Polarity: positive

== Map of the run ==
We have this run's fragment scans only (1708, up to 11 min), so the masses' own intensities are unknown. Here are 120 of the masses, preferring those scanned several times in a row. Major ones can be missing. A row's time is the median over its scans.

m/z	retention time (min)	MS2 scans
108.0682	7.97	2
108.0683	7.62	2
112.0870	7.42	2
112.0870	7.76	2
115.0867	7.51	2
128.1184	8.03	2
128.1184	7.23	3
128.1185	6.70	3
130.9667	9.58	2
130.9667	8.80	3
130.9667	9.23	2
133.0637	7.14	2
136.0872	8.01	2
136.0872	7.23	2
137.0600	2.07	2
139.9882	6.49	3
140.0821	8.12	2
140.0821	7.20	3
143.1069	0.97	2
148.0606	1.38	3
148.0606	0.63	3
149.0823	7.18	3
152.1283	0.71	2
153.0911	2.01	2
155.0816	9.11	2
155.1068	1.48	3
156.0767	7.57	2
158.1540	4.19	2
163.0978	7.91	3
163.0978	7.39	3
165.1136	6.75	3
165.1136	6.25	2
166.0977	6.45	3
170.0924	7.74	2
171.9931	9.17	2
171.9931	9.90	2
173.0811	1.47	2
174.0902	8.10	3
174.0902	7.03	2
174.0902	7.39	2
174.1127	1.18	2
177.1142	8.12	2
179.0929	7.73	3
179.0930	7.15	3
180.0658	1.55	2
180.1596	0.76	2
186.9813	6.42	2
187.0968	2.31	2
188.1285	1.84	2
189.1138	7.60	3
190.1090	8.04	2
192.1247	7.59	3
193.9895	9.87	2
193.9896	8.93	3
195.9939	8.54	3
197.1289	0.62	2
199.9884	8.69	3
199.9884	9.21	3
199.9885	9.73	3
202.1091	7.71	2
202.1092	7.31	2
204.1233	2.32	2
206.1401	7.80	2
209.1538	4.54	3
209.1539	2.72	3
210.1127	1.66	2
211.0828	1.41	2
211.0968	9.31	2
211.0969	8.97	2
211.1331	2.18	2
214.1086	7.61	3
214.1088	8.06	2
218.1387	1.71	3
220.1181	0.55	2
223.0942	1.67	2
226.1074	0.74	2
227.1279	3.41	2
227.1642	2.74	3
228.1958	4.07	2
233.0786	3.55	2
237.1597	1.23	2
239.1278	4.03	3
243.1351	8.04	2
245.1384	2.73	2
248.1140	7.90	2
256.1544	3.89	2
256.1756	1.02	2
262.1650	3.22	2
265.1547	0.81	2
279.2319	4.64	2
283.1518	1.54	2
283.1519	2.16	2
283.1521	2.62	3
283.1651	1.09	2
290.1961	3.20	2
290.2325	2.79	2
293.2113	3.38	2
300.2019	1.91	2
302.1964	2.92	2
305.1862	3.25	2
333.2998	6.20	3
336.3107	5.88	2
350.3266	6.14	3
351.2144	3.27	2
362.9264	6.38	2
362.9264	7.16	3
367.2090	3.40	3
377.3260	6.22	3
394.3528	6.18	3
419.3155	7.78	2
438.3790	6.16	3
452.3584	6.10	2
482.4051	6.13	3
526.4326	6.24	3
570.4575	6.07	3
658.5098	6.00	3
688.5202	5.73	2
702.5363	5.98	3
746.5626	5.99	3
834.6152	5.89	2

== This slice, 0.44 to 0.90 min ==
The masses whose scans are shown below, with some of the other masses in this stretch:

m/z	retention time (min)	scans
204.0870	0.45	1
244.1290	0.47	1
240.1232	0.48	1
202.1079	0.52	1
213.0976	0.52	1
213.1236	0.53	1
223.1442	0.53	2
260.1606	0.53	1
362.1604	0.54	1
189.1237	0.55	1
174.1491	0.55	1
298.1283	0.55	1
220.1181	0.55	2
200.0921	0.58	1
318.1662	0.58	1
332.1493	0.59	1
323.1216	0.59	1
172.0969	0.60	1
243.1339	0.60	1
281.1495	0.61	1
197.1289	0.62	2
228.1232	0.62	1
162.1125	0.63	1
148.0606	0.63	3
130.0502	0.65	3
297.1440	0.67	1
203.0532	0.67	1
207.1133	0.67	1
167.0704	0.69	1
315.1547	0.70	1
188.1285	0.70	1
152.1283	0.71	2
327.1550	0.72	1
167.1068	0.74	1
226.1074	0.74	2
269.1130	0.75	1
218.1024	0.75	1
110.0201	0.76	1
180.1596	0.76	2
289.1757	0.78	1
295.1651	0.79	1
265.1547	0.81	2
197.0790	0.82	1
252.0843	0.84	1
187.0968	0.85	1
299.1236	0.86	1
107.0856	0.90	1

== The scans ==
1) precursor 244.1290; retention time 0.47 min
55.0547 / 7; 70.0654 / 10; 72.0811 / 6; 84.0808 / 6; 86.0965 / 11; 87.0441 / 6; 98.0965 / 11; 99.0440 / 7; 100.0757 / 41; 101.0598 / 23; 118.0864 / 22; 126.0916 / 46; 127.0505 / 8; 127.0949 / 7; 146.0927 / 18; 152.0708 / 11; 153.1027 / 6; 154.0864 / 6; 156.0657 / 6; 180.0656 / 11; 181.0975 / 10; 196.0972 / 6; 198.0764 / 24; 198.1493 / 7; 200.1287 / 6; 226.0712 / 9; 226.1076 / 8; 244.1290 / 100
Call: Ion C10H18N3O4+, likely [M+H]+ of C10H17N3O4; structure open. Confidence 0.79.
Fragment ions: 55.0547 C4H7+ (C6H11N3O4 lost); 70.0654 C4H8N+ (C6H10N2O4 lost); 72.0811 C4H10N+ (C6H8N2O4 lost); 84.0808 C5H10N+ (C5H8N2O4 lost); 86.0965 C5H12N+ (C5H6N2O4 lost); 87.0441 C4H7O2+ (C6H11N3O2 lost); 98.0965 C6H12N+ (C4H6N2O4 lost); 99.0440 C5H7O2+ (C5H11N3O2 lost); 100.0757 C5H10NO+ (C5H8N2O3 lost); 101.0598 C5H9O2+ (C5H9N3O2 lost); 118.0864 C5H12NO2+ (C5H6N2O2 lost); 126.0916 C7H12NO+ (C3H6N2O3 lost); 127.0505 C5H7N2O2+ (C5H11NO2 lost); 146.0927 C5H12N3O2+ (C5H6O2 lost); 152.0708 C8H10NO2+ (C2H8N2O2 lost); 153.1027 C8H13N2O+ (C2H5NO3 lost); 154.0864 C8H12NO2+ (C2H6N2O2 lost); 156.0657 C7H10NO3+ (C3H8N2O lost); 180.0656 C9H10NO3+; 181.0975 C9H13N2O2+ (CH5NO2 lost); 198.0764 C9H12NO4+ (CH6N2 lost); 244.1290 C10H18N3O4+ (precursor)

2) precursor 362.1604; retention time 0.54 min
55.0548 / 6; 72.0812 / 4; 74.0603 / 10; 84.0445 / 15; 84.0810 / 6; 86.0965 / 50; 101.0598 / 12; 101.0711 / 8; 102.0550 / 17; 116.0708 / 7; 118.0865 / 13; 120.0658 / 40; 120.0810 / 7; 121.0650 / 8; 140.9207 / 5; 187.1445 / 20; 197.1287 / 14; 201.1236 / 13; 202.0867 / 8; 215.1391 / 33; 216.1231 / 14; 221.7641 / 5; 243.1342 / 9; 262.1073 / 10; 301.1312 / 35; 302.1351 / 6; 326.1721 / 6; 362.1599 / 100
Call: Fragments with one fitting formula: 121.0650 C8H9O+, 120.0810 C8H10N+, 120.0658 C4H10NO3+, 118.0865 C5H12NO2+, 116.0708 C5H10NO2+, 102.0550 C4H8NO2+, 101.0711 C4H9N2O+, 101.0598 C5H9O2+, 86.0965 C5H12N+, 84.0810 C5H10N+, 84.0445 C4H6NO+, 74.0603 C3H8NO+, 72.0812 C4H10N+, 55.0548 C4H7+. Commonly read as 86.0965 (leucine or isoleucine immonium), 84.0445 (glutamate or glutamine fragment), though other structures fit.

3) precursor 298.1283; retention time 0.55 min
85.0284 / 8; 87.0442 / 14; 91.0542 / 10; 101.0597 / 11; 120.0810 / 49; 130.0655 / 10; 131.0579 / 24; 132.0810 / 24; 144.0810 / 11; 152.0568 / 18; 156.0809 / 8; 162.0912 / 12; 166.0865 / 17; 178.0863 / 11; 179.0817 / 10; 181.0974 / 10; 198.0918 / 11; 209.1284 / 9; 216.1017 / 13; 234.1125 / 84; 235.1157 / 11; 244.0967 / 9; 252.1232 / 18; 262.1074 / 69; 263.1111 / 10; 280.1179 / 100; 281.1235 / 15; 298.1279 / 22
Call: Ion C14H20NO6+, likely [M+H]+ of C14H19NO6; structure open. Confidence 0.95. Class: Carboxylic acids and derivatives.
Fragment ions: 85.0284 C4H5O2+; 87.0442 C4H7O2+; 91.0542 C7H7+; 101.0597 C5H9O2+ (C9H11NO4 lost); 120.0810 C8H10N+ (C6H10O6 lost); 130.0655 C9H8N+ (C5H12O6 lost); 132.0810 C9H10N+ (C5H10O6 lost); 144.0810 C10H10N+ (C4H10O6 lost); 156.0809 C11H10N+; 162.0912 C10H12NO+ (C4H8O5 lost); 166.0865 C9H12NO2+ (C5H8O4 lost); 178.0863 C10H12NO2+ (C4H8O4 lost); 198.0918 C13H12NO+; 216.1017 C13H14NO2+; 234.1125 C13H16NO3+ (CH2O2 + H2O lost); 244.0967 C14H14NO3+ (3 H2O lost); 252.1232 C13H18NO4+ (CH2O2 lost); 262.1074 C14H16NO4+ (2 H2O lost); 280.1179 C14H18NO5+ (H2O lost); 298.1279 C14H20NO6+ (precursor)
Candidates for C14H19NO6 [M+H]+, with the chance of each: O=C(O)C(Cc1ccccc1)NCC1(O)OCC(O)C1O 0.24; O=C(O)C(Cc1ccccc1)NCC(=O)C(O)C(O)CO 0.19; something else 0.57

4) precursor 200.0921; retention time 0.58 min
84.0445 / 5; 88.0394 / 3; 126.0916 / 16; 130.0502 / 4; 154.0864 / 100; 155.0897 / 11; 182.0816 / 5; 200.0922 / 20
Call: Composition C9H14NO4+; not identified further. Confidence 1.00. Class: Carboxylic acids and derivatives.
Fragment ions: 84.0445 C4H6NO+ (C5H8O3 lost); 126.0916 C7H12NO+ (C2H2O3 lost); 154.0864 C8H12NO2+ (CH2O2 lost); 182.0816 C9H12NO3+ (H2O lost); 200.0922 C9H14NO4+ (precursor)

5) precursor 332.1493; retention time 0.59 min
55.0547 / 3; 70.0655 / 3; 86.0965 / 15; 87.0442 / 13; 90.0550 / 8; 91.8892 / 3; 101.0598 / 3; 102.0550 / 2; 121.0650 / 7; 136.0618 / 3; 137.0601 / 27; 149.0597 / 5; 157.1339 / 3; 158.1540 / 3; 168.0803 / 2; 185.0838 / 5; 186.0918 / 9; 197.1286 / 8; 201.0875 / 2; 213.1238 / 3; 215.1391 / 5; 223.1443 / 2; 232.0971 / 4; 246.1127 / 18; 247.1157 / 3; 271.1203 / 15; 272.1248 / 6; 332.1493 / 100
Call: Tentative composition C18H22NO5+. Confidence 0.81.
Fragment ions: 55.0547 C4H7+; 70.0655 C4H8N+; 86.0965 C5H12N+; 87.0442 C4H7O2+; 90.0550 C3H8NO2+; 101.0598 C5H9O2+; 102.0550 C4H8NO2+; 121.0650 C8H9O+; 137.0601 C8H9O2+ (C10H13NO3 lost); 149.0597 C9H9O2+ (C9H13NO3 lost); 168.0803 C12H10N+ (C6H12O5 lost); 185.0838 C12H11NO+•; 186.0918 C12H12NO+ (C6H10O4 lost); 232.0971 C13H14NO3+ (C5H8O2 lost); 246.1127 C14H16NO3+ (C4H6O2 lost); 271.1203 C16H17NO3+•; 332.1493 C18H22NO5+ (precursor)

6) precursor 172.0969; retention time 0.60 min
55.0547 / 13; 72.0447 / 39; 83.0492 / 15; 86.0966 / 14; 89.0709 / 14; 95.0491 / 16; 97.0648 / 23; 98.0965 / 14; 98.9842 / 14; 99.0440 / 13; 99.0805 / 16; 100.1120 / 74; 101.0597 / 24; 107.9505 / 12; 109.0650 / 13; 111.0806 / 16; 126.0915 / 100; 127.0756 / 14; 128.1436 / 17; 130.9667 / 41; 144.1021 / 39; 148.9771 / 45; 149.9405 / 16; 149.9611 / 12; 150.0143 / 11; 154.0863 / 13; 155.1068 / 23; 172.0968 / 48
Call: Composition C8H14NO3+; not identified further. Confidence 0.98.
Fragment ions: 55.0547 C4H7+ (C4H7NO3 lost); 72.0447 C3H6NO+ (C5H8O2 lost); 83.0492 C5H7O+ (C3H7NO2 lost); 86.0966 C5H12N+ (C3H2O3 lost); 95.0491 C6H7O+ (C2H7NO2 lost); 97.0648 C6H9O+ (C2H5NO2 lost); 98.0965 C6H12N+ (C2H2O3 lost); 99.0440 C5H7O2+ (C3H7NO lost); 99.0805 C6H11O+ (C2H3NO2 lost); 100.1120 C6H14N+ (C2O3 lost); 101.0597 C5H9O2+ (C3H5NO lost); 109.0650 C7H9O+ (CH5NO2 lost); 111.0806 C7H11O+ (CH3NO2 lost); 126.0915 C7H12NO+ (CH2O2 lost); 127.0756 C7H11O2+ (CH3NO lost); 144.1021 C7H14NO2+ (CO lost); 154.0863 C8H12NO2+ (H2O lost); 172.0968 C8H14NO3+ (precursor)

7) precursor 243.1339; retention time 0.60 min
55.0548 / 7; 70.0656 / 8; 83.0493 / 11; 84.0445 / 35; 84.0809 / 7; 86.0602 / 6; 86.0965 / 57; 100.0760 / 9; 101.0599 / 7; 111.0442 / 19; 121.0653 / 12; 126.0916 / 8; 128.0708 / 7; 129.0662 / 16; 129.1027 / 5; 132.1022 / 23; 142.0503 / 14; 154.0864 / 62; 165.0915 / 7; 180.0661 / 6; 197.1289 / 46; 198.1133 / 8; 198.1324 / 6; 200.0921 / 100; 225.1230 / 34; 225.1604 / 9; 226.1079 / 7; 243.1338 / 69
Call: Composition C11H19N2O4+; not identified further. Confidence 1.00.
Fragment ions: 55.0548 C4H7+ (C7H12N2O4 lost); 70.0656 C4H8N+ (C7H11NO4 lost); 83.0493 C5H7O+ (C6H12N2O3 lost); 84.0445 C4H6NO+ (C7H13NO3 lost); 84.0809 C5H10N+ (C6H9NO4 lost); 86.0602 C4H8NO+ (C7H11NO3 lost); 86.0965 C5H12N+ (C6H7NO4 lost); 100.0760 C5H10NO+ (C6H9NO3 lost); 101.0599 C5H9O2+ (C6H10N2O2 lost); 111.0442 C6H7O2+ (C5H12N2O2 lost); 121.0653 C8H9O+ (C3H10N2O3 lost); 126.0916 C7H12NO+ (C4H7NO3 lost); 128.0708 C6H10NO2+ (C5H9NO2 lost); 129.0662 C5H9N2O2+ (C6H10O2 lost); 129.1027 C6H13N2O+ (C5H6O3 lost); 132.1022 C6H14NO2+ (C5H5NO2 lost); 142.0503 C6H8NO3+ (C5H11NO lost); 154.0864 C8H12NO2+ (C3H7NO2 lost); 165.0915 C10H13O2+ (CH6N2O2 lost); 180.0661 C9H10NO3+; 197.1289 C10H17N2O2+ (CH2O2 lost); 198.1133 C10H16NO3+ (CH3NO lost); 200.0921 C9H14NO4+ (C2H5N lost); 225.1230 C11H17N2O3+ (H2O lost); 226.1079 C11H16NO4+ (NH3 lost); 243.1338 C11H19N2O4+ (precursor)

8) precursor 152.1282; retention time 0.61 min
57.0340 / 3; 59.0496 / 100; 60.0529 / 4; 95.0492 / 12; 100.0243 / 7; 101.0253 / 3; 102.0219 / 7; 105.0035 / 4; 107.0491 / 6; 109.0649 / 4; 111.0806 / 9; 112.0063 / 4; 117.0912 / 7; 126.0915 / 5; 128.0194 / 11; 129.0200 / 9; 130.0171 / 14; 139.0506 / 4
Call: Ion C6H18NO3+, likely [M+NH4]+ of C6H14O3; structure open. Confidence 0.95. Class: Organooxygen compounds.
Fragment ions: 59.0496 C3H7O+; 117.0912 C6H13O2+ (H2O + NH3 lost)
Candidates for C6H14O3 [M+NH4]+, with the chance of each: poly(propylene glycol) macromolecule, CC(O)COC(C)CO 0.11; 1,1'-oxydi-2-propanol, CC(O)COCC(C)O 0.07; something else 0.82

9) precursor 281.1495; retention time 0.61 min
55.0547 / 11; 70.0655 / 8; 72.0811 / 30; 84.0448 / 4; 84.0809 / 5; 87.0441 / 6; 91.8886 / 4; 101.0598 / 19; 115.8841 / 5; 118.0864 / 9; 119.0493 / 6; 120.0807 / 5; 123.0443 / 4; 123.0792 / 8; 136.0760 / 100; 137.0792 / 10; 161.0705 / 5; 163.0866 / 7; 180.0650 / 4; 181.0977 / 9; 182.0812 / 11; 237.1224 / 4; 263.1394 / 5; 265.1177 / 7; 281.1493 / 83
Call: Ion C14H21N2O4+, likely [M+H]+ of C14H20N2O4; structure open. Confidence 0.96. Class: Carboxylic acids and derivatives.
Fragment ions: 55.0547 C4H7+; 70.0655 C4H8N+; 72.0811 C4H10N+; 84.0809 C5H10N+ (C9H11NO4 lost); 87.0441 C4H7O2+ (C10H14N2O2 lost); 101.0598 C5H9O2+ (C9H12N2O2 lost); 118.0864 C5H12NO2+ (C9H9NO2 lost); 119.0493 C8H7O+ (C6H14N2O3 lost); 120.0807 C8H10N+ (C6H11NO4 lost); 123.0443 C7H7O2+ (C7H14N2O2 lost); 136.0760 C8H10NO+ (C6H11NO3 lost); 161.0705 C9H9N2O+ (C5H12O3 lost); 163.0866 C9H11N2O+ (C5H10O3 lost); 180.0650 C9H10NO3+ (C5H11NO lost); 181.0977 C9H13N2O2+ (C5H8O2 lost); 182.0812 C9H12NO3+ (C5H9NO lost); 263.1394 C14H19N2O3+ (H2O lost); 265.1177 C13H17N2O4+ (CH4 lost); 281.1493 C14H21N2O4+ (precursor)

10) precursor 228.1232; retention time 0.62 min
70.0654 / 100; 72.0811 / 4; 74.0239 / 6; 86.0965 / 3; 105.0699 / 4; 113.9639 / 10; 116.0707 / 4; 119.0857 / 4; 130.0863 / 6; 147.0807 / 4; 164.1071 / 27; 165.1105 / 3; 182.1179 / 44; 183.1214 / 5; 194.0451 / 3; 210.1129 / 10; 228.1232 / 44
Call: Ion C11H18NO4+, likely [M+H]+ of C11H17NO4; structure open. Confidence 0.94. Class: Carboxylic acids and derivatives.
Fragment ions: 70.0654 C4H8N+ (C7H10O4 lost); 74.0239 C2H4NO2+ (C9H14O2 lost); 116.0707 C5H10NO2+ (C6H8O2 lost); 119.0857 C9H11+ (C2H7NO4 lost); 130.0863 C6H12NO2+ (C5H6O2 lost); 147.0807 C10H11O+; 164.1071 C10H14NO+ (CH2O2 + H2O lost); 182.1179 C10H16NO2+ (CH2O2 lost); 210.1129 C11H16NO3+ (H2O lost); 228.1232 C11H18NO4+ (precursor)

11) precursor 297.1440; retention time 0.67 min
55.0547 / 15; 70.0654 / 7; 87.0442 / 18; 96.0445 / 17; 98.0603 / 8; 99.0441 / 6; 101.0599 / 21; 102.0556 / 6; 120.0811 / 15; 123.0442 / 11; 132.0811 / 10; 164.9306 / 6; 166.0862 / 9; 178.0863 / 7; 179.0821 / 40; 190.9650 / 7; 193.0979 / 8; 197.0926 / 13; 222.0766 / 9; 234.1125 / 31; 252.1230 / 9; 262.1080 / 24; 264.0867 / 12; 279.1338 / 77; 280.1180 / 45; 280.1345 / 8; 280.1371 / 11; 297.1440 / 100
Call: Tentative composition C14H21N2O5+. This ion alone may not settle the call. Confidence 0.76.
Fragment ions: 55.0547 C4H7+; 70.0654 C4H8N+; 87.0442 C4H7O2+; 96.0445 C5H6NO+; 98.0603 C5H8NO+ (C9H13NO4 lost); 99.0441 C5H7O2+ (C9H14N2O3 lost); 101.0599 C5H9O2+ (C9H12N2O3 lost); 102.0556 C4H8NO2+ (C10H13NO3 lost); 120.0811 C8H10N+ (C6H11NO5 lost); 123.0442 C7H7O2+ (C7H14N2O3 lost); 132.0811 C9H10N+ (C5H11NO5 lost); 166.0862 C9H12NO2+ (C5H9NO3 lost); 178.0863 C10H12NO2+ (C4H9NO3 lost); 179.0821 C9H11N2O2+ (C5H10O3 lost); 193.0979 C10H13N2O2+ (C4H8O3 lost); 197.0926 C9H13N2O3+ (C5H8O2 lost); 222.0766 C11H12NO4+ (C3H9NO lost); 234.1125 C13H16NO3+ (CH5NO2 lost); 252.1230 C13H18NO4+ (CH3NO lost); 262.1080 C14H16NO4+ (H2O + NH3 lost); 279.1338 C14H19N2O4+ (H2O lost); 280.1180 C14H18NO5+ (NH3 lost); 297.1440 C14H21N2O5+ (precursor)

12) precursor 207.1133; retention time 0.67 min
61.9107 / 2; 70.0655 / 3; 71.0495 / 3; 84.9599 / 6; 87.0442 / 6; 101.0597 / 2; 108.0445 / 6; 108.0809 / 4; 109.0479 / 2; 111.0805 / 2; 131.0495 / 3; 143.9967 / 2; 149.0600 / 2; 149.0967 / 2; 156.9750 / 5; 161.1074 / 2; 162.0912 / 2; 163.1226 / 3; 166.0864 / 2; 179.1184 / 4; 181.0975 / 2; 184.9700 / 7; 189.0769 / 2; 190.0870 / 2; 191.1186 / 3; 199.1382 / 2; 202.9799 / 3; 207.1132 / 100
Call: Composition C11H15N2O2+; not identified further. This scan alone may not settle the call. Confidence 0.93.
Fragment ions: 70.0655 C4H8N+ (C7H7NO2 lost); 71.0495 C4H7O+ (C7H8N2O lost); 87.0442 C4H7O2+ (C7H8N2 lost); 101.0597 C5H9O2+ (C6H6N2 lost); 108.0445 C6H6NO+ (C5H9NO lost); 108.0809 C7H10N+ (C4H5NO2 lost); 111.0805 C7H11O+ (C4H4N2O lost); 131.0495 C9H7O+ (C2H8N2O lost); 149.0600 C9H9O2+ (C2H6N2 lost); 149.0967 C10H13O+ (CH2N2O lost); 161.1074 C10H13N2+ (CH2O2 lost); 162.0912 C10H12NO+ (CH3NO lost); 163.1226 C10H15N2+ (CO2 lost); 166.0864 C9H12NO2+ (C2H3N lost); 179.1184 C10H15N2O+ (CO lost); 181.0975 C9H13N2O2+ (C2H2 lost); 190.0870 C11H12NO2+ (NH3 lost); 207.1132 C11H15N2O2+ (precursor)

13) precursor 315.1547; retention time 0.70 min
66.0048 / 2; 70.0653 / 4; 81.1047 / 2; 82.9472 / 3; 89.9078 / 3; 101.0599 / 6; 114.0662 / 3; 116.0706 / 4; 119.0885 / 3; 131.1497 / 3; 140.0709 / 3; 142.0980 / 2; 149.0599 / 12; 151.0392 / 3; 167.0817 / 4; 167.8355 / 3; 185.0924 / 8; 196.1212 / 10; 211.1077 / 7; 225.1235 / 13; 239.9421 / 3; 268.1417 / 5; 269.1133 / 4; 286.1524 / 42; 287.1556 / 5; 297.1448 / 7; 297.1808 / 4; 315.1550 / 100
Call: Tentative composition C14H23N2O6+. Confidence 0.81.
Fragment ions: 70.0653 C4H8N+; 101.0599 C5H9O2+; 116.0706 C5H10NO2+ (C9H13NO4 lost); 140.0709 C7H10NO2+ (C7H13NO4 lost); 149.0599 C9H9O2+ (C5H14N2O4 lost); 151.0392 C8H7O3+ (C6H16N2O3 lost); 167.0817 C8H11N2O2+ (C6H12O4 lost); 185.0924 C8H13N2O3+ (C6H10O3 lost); 196.1212 C10H16N2O2+•; 211.1077 C10H15N2O3+ (C4H8O3 lost); 225.1235 C11H17N2O3+ (C3H6O3 lost); 268.1417 C13H20N2O4+•; 269.1133 C12H17N2O5+ (C2H6O lost); 286.1524 C13H22N2O5+•; 297.1448 C14H21N2O5+ (H2O lost); 315.1550 C14H23N2O6+ (precursor)

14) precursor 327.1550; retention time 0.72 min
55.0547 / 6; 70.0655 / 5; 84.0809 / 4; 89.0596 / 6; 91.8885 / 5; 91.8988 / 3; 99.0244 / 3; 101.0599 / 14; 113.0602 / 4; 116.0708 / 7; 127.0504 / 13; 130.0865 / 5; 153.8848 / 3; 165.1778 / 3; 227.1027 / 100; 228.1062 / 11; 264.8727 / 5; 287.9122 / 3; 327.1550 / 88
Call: Composition C15H23N2O6+; not identified further. Confidence 0.99.
Fragment ions: 55.0547 C4H7+; 70.0655 C4H8N+; 84.0809 C5H10N+; 89.0596 C4H9O2+; 101.0599 C5H9O2+; 116.0708 C5H10NO2+; 127.0504 C5H7N2O2+; 130.0865 C6H12NO2+ (C9H11NO4 lost); 227.1027 C10H15N2O4+ (C5H8O2 lost); 327.1550 C15H23N2O6+ (precursor)

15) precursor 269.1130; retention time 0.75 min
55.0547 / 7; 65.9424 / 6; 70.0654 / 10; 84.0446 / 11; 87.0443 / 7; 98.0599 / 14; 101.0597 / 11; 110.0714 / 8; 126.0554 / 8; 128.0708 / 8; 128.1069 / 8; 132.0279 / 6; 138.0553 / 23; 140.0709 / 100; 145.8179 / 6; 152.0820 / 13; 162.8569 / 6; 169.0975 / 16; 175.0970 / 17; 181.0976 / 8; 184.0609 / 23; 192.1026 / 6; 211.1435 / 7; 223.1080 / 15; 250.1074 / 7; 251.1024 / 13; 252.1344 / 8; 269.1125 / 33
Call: Composition C12H17N2O5+; not identified further. Confidence 0.98. Class: Carboxylic acids and derivatives.
Fragment ions: 55.0547 C4H7+; 70.0654 C4H8N+ (C8H9NO5 lost); 84.0446 C4H6NO+ (C8H11NO4 lost); 87.0443 C4H7O2+ (C8H10N2O3 lost); 98.0599 C5H8NO+ (C7H9NO4 lost); 101.0597 C5H9O2+ (C7H8N2O3 lost); 126.0554 C6H8NO2+ (C6H9NO3 lost); 128.0708 C6H10NO2+ (C6H7NO3 lost); 128.1069 C7H14NO+ (C5H3NO4 lost); 138.0553 C7H8NO2+ (C5H9NO3 lost); 140.0709 C7H10NO2+ (C5H7NO3 lost); 169.0975 C8H13N2O2+ (C4H4O3 lost); 175.0970 C8H15O4+ (C4H2N2O lost); 181.0976 C9H13N2O2+ (C3H4O3 lost); 184.0609 C8H10NO4+ (C4H7NO lost); 192.1026 C11H14NO2+ (CH3NO3 lost); 223.1080 C11H15N2O3+ (CH2O2 lost); 251.1024 C12H15N2O4+ (H2O lost); 269.1125 C12H17N2O5+ (precursor)

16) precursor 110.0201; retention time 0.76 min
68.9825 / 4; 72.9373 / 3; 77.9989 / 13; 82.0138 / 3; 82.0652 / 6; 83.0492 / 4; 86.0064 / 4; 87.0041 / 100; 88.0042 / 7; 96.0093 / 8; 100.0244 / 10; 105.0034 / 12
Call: Reads as inorganic or metal-containing ion. Confidence 0.91.

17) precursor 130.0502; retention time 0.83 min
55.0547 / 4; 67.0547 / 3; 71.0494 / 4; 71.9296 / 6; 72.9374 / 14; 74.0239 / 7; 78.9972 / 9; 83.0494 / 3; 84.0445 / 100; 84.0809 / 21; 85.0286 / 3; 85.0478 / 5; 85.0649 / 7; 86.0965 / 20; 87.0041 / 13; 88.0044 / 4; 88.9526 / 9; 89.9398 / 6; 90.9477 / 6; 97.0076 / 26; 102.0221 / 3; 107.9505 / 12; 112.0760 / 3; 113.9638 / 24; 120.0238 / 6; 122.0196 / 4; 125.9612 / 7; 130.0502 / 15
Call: Ion C5H8NO3+, likely [M+H]+ of C5H7NO3; structure open.

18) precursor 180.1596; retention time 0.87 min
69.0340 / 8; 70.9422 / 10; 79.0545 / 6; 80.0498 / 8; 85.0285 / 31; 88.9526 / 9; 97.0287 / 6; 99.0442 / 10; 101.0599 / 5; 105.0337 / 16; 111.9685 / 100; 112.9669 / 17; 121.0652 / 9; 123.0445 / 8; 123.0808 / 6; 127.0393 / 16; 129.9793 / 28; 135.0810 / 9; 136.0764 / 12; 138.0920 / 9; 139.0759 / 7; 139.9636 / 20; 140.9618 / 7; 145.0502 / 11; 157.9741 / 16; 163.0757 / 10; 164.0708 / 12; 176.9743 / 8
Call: Reads as inorganic or metal-containing ion. This scan alone may not settle the call. Confidence 0.78.

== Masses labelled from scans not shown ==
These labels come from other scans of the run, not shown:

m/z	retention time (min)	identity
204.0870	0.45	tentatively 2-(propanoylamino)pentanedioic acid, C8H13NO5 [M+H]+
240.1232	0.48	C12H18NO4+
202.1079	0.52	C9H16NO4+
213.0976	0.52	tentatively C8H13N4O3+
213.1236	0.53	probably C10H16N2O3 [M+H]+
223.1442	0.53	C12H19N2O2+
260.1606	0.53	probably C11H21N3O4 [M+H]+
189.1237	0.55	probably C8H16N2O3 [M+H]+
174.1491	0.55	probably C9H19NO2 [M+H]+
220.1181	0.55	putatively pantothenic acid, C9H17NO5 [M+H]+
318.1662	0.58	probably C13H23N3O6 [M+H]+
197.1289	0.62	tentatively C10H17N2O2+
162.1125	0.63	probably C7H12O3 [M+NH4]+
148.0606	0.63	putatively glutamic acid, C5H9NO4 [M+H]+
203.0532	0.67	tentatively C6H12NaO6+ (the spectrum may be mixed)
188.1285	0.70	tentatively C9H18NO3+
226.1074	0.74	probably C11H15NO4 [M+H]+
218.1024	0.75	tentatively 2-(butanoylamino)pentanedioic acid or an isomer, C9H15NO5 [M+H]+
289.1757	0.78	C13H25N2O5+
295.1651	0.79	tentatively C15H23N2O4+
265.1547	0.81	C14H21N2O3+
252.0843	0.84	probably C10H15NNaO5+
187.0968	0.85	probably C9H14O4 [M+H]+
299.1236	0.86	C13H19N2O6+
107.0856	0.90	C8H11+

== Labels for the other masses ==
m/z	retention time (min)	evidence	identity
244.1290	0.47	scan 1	probably C10H17N3O4 [M+H]+
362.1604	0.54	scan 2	unknown
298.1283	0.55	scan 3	probably C14H19NO6 [M+H]+
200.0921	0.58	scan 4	C9H14NO4+
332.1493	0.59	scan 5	tentatively C18H22NO5+
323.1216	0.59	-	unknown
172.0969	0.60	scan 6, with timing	probably [M+H-NH3]+ of the molecule that gives 189.1237 (C8H16N2O3)
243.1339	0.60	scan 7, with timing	probably [M+H-NH3]+ of the molecule that gives 260.1606 (C11H21N3O4)
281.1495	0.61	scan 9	probably C14H20N2O4 [M+H]+
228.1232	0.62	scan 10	probably C11H17NO4 [M+H]+
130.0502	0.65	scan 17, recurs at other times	probably C5H7NO3 [M+H]+ (perhaps background, or a peak's tail)
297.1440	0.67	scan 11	tentatively C14H21N2O5+
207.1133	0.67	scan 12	probably C11H15N2O2+
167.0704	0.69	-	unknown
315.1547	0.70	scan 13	tentatively C14H23N2O6+
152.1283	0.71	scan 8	probably C6H14O3 [M+NH4]+
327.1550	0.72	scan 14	C15H23N2O6+
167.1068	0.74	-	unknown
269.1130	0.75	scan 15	C12H17N2O5+
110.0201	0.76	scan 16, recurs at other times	probably an inorganic or metal-containing ion (perhaps background, or a peak's tail)
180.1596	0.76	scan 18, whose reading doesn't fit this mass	unknown
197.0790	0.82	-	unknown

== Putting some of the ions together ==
- At 0.53 min, 2 masses probably come from one molecule, C11H21N3O4: 260.1606 [M+H]+ and 243.1339 [M+H-NH3]+.
- At 0.55 min, 2 masses probably come from one molecule, C8H16N2O3: 189.1237 [M+H]+ and 172.0969 [M+H-NH3]+.